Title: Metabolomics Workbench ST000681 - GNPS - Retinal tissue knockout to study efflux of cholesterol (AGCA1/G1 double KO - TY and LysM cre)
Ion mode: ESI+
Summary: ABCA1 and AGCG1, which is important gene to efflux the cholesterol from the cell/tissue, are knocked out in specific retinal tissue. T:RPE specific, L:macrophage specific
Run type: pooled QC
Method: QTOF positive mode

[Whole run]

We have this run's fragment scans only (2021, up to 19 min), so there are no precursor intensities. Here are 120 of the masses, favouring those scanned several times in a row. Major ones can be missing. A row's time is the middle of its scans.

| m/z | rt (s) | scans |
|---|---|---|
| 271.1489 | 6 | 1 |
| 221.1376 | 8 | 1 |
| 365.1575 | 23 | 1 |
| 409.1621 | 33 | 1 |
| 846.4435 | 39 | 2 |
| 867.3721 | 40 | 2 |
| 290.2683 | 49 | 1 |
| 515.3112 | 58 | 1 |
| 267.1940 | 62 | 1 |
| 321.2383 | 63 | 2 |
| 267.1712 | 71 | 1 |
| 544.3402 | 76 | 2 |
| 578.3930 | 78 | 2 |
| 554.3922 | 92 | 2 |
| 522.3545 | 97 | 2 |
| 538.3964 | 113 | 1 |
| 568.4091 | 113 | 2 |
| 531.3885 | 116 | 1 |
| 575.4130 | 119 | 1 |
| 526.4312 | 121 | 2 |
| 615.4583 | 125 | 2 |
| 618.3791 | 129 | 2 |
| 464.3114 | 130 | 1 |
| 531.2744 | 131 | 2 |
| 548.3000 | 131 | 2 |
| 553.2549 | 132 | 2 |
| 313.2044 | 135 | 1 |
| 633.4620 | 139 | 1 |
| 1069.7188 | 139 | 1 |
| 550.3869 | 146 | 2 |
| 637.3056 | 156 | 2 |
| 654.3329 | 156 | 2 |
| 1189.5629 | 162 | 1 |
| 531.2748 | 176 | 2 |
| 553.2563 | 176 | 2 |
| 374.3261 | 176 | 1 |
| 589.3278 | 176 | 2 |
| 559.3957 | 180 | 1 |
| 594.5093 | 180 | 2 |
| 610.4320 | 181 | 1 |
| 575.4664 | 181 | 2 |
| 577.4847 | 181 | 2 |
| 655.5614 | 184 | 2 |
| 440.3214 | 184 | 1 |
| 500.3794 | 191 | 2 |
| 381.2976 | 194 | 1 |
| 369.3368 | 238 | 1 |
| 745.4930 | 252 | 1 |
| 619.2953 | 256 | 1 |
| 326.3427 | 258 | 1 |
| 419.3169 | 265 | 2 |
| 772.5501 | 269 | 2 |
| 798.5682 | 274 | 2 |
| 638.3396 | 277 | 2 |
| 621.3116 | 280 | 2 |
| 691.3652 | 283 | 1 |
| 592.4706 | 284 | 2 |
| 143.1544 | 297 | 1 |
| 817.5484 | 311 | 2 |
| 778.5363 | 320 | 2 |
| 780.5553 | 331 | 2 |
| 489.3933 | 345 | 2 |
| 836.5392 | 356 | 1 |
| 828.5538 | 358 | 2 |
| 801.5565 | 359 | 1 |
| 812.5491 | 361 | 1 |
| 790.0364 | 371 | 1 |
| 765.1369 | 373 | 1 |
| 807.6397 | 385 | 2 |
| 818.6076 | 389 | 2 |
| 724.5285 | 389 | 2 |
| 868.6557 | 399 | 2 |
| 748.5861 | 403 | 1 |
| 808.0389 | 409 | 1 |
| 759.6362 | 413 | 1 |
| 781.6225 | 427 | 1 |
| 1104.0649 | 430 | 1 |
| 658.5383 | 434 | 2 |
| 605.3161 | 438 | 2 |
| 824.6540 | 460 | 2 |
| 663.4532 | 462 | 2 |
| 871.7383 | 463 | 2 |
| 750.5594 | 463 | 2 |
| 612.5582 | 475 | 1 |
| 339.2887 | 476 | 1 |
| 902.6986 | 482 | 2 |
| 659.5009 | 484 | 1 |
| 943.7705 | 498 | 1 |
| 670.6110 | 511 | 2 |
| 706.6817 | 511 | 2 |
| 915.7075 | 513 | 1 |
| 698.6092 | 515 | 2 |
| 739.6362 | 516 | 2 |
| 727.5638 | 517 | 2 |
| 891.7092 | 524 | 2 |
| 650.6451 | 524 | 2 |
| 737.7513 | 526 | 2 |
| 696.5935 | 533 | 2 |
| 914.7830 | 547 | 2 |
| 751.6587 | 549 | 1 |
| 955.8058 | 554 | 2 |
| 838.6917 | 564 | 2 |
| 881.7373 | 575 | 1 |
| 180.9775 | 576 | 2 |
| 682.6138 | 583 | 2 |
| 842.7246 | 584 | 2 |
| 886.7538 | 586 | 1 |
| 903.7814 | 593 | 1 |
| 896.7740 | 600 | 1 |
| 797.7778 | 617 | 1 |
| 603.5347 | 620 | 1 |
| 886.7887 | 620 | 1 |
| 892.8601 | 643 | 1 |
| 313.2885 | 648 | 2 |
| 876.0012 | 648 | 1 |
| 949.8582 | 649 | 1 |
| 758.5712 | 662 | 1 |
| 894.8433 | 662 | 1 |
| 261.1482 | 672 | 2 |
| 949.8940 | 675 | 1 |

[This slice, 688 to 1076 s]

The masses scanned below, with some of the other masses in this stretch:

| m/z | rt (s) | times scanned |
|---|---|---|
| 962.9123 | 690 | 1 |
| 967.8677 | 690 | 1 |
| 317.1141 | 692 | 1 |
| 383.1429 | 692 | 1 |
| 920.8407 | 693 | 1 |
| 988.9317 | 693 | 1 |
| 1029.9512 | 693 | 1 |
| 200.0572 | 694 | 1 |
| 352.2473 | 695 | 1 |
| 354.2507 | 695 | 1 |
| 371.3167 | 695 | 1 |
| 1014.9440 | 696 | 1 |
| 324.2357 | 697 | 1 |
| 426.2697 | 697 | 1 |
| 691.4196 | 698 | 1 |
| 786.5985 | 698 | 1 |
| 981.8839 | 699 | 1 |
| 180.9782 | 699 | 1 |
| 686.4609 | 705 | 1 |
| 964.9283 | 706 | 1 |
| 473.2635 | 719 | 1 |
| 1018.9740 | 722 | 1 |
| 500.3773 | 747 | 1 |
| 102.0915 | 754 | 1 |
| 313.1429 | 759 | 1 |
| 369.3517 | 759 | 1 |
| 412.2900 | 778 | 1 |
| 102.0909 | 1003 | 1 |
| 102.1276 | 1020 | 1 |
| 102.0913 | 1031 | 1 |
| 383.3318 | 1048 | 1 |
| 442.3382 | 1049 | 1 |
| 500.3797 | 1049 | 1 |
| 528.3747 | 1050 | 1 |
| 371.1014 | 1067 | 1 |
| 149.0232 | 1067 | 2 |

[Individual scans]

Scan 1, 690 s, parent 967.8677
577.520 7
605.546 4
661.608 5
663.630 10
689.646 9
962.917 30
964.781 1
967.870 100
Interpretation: Composition C61H116NaO6+; not identified further. Likely class: Glycerolipids. Another ion of the same compound would help confirm this.

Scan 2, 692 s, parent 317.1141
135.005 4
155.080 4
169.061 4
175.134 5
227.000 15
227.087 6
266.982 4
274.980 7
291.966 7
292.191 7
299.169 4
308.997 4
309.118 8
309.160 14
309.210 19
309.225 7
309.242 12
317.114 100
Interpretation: Best ion formula, uncertain: C16H22KO4+. This scan alone may not settle the call.

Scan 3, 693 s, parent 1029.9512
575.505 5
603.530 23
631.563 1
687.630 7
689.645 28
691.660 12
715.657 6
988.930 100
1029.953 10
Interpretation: Best ion formula, uncertain: C65H125N2O6+. Another ion of the same compound would help confirm this.
Annotated peaks:
  575.505 = C37H67O4+
  687.630 = C45H83O4+
  689.645 = C45H85O4+
  691.660 = C45H87O4+
  988.930 = C63H122NO6+ loss of C2H3N
  1029.953 = C65H125N2O6+ (precursor)

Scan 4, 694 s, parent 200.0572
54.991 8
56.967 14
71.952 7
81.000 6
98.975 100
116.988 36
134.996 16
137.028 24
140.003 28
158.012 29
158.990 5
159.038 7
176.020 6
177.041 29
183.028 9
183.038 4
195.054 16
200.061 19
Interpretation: Reads as calcium adduct ion (CaC5H15NO3Na+).

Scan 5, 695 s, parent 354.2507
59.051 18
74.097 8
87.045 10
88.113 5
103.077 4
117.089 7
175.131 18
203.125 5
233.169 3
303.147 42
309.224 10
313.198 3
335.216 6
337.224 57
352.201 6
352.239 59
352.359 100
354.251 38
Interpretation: Best ion formula, uncertain: C16H36NO7+. The call may need more than this one scan. Some main peaks are unassigned, so the spectrum may be mixed.

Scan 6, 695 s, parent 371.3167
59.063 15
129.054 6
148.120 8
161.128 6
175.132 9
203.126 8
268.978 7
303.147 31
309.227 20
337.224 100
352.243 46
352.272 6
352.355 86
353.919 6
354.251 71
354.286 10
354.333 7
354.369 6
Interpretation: Best ion formula, uncertain: C22H43O4+. The call may need more than this one scan. Some main peaks are unassigned, so the spectrum may be mixed.

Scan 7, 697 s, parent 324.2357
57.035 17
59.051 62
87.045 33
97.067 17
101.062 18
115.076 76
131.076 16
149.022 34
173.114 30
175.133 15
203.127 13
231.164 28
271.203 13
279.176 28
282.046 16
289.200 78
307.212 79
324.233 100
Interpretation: Losses from the precursor: C2H7N to 279.176. Fragments with one fitting formula: 87.045 C4H7O2+.

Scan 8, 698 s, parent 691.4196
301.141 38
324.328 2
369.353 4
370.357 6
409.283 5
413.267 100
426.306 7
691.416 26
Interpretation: Best ion formula, uncertain: C40H60NaO8+.
Annotated peaks:
  369.353 = C27H45+
  691.416 = C40H60NaO8+ (precursor)

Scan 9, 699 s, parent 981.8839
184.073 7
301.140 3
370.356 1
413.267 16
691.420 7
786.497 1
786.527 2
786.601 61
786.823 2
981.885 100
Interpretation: Composition C62H118NaO6+; not identified further. Another ion of the same compound would help confirm this.

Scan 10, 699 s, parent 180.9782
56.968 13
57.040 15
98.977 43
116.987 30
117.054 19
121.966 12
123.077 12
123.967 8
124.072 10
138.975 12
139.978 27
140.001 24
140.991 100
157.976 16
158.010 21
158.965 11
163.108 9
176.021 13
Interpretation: Not annotated.

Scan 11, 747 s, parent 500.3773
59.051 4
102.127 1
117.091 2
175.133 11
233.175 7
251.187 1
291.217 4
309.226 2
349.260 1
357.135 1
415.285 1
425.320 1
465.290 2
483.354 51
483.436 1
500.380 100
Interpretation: Tentatively PPG (8), CC(O)COC(C)COC(C)COC(C)COC(C)COC(C)COC(C)COC(C)CO or a related isomer (C24H50O9, [M+NH4]+). Likely class: Organooxygen compounds.
Annotated peaks:
  175.133 = C9H19O3+
  233.175 = C12H25O4+
  483.354 = C24H51O9+ loss of NH3
  500.380 = C24H54NO9+ (precursor)
Chance of each structure for C24H50O9 [M+NH4]+:
  PPG (8), CC(O)COC(C)COC(C)COC(C)COC(C)COC(C)COC(C)COC(C)CO, p=10%
  CC(O)COC(C)COC(C)COC(C)COCC(C)OCC(C)OCC(C)OCC(C)O, p=7%
  OCCCOCCCOCCCOCCCOCCCOCCCOCCCOCCCO, p=6%
  something else, p=77%

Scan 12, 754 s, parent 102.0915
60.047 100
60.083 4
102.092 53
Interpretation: Best ion formula, uncertain: C5H12NO+. Some main peaks are unassigned, so the spectrum may be mixed.

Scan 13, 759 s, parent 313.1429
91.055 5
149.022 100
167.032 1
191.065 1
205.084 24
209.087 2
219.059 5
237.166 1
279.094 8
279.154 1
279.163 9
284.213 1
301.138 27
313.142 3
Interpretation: Formula candidates: C17H22NaO4+ 0.09. Fragments with one fitting formula: 91.055 C7H7+.

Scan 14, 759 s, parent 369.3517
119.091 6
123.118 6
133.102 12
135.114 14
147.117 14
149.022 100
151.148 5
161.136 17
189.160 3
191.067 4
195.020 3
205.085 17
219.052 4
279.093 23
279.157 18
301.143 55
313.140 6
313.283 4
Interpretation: Fragments with one fitting formula: 151.148 C11H19+, 147.117 C11H15+.

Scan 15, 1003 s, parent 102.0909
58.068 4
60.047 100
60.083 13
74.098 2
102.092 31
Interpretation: Best ion formula, uncertain: C5H12NO+. Some main peaks are unassigned, so the spectrum may be mixed.

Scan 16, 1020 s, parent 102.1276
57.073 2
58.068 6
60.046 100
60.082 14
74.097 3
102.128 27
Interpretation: Likely formula C6H15N ([M+H]+, ion C6H16N+). Some main peaks are unassigned, so the spectrum may be mixed.

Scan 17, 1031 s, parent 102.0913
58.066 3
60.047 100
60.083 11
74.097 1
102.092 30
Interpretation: Best ion formula, uncertain: C5H12NO+. Some main peaks are unassigned, so the spectrum may be mixed.

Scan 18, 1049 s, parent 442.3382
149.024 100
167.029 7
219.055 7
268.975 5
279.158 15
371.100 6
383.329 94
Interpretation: Best ion formula, uncertain: C21H48NO8+. This scan alone may not settle the call. Some main peaks are unassigned, so the spectrum may be mixed.

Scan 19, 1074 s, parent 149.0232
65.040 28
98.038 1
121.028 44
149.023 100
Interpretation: Composition C8H5O3+; not identified further.
Annotated peaks:
  121.028 = C7H5O2+ loss of CO
  149.023 = C8H5O3+ (precursor)

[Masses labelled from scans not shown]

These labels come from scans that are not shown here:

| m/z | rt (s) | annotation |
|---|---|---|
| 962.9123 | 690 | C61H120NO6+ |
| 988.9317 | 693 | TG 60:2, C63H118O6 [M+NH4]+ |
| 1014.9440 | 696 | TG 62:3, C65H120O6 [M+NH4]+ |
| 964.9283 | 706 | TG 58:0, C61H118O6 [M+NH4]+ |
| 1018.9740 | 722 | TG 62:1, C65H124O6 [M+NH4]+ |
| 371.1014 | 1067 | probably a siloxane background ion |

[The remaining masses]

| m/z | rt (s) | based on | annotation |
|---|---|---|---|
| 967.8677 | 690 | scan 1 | probably C61H116NaO6+ |
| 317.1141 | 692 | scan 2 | tentatively C16H22KO4+ |
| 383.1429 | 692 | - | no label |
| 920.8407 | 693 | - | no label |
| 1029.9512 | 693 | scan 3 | tentatively C65H125N2O6+ |
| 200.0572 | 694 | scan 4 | probably a calcium adduct ion |
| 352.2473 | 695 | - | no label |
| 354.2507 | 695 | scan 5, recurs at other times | tentatively C16H36NO7+ (the spectrum may be mixed) (perhaps background, or a peak's tail) |
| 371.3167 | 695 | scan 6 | tentatively C22H43O4+ (the spectrum may be mixed) |
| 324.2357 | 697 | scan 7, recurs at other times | no label (perhaps background, or a peak's tail) |
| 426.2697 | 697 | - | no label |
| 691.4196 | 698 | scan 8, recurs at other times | tentatively C40H60NaO8+ (perhaps background, or a peak's tail) |
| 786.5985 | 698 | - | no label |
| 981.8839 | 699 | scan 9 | probably C62H118NaO6+ |
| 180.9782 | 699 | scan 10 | no label |
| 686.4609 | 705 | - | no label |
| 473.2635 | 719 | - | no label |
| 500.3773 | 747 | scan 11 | tentatively PPG (8) or an isomer, C24H50O9 [M+NH4]+, usually a lab contaminant |
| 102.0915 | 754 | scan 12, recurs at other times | tentatively C5H12NO+ (the spectrum may be mixed) (perhaps background, or a peak's tail) |
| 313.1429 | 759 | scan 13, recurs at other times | no label (perhaps background, or a peak's tail) |
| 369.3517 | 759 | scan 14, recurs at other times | no label (perhaps background, or a peak's tail) |
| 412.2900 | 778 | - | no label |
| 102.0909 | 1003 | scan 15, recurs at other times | tentatively C5H12NO+ (the spectrum may be mixed) (perhaps background, or a peak's tail) |
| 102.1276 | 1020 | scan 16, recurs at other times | probably C6H15N [M+H]+ (the spectrum may be mixed) (perhaps background, or a peak's tail) |
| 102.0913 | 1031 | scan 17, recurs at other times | tentatively C5H12NO+ (the spectrum may be mixed) (perhaps background, or a peak's tail) |
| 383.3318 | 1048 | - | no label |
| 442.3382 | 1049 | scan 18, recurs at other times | tentatively C21H48NO8+ (the spectrum may be mixed) (perhaps background, or a peak's tail) |
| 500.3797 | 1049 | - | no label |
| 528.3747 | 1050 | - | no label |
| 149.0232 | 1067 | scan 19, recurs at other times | C8H5O3+ (perhaps background, or a peak's tail) |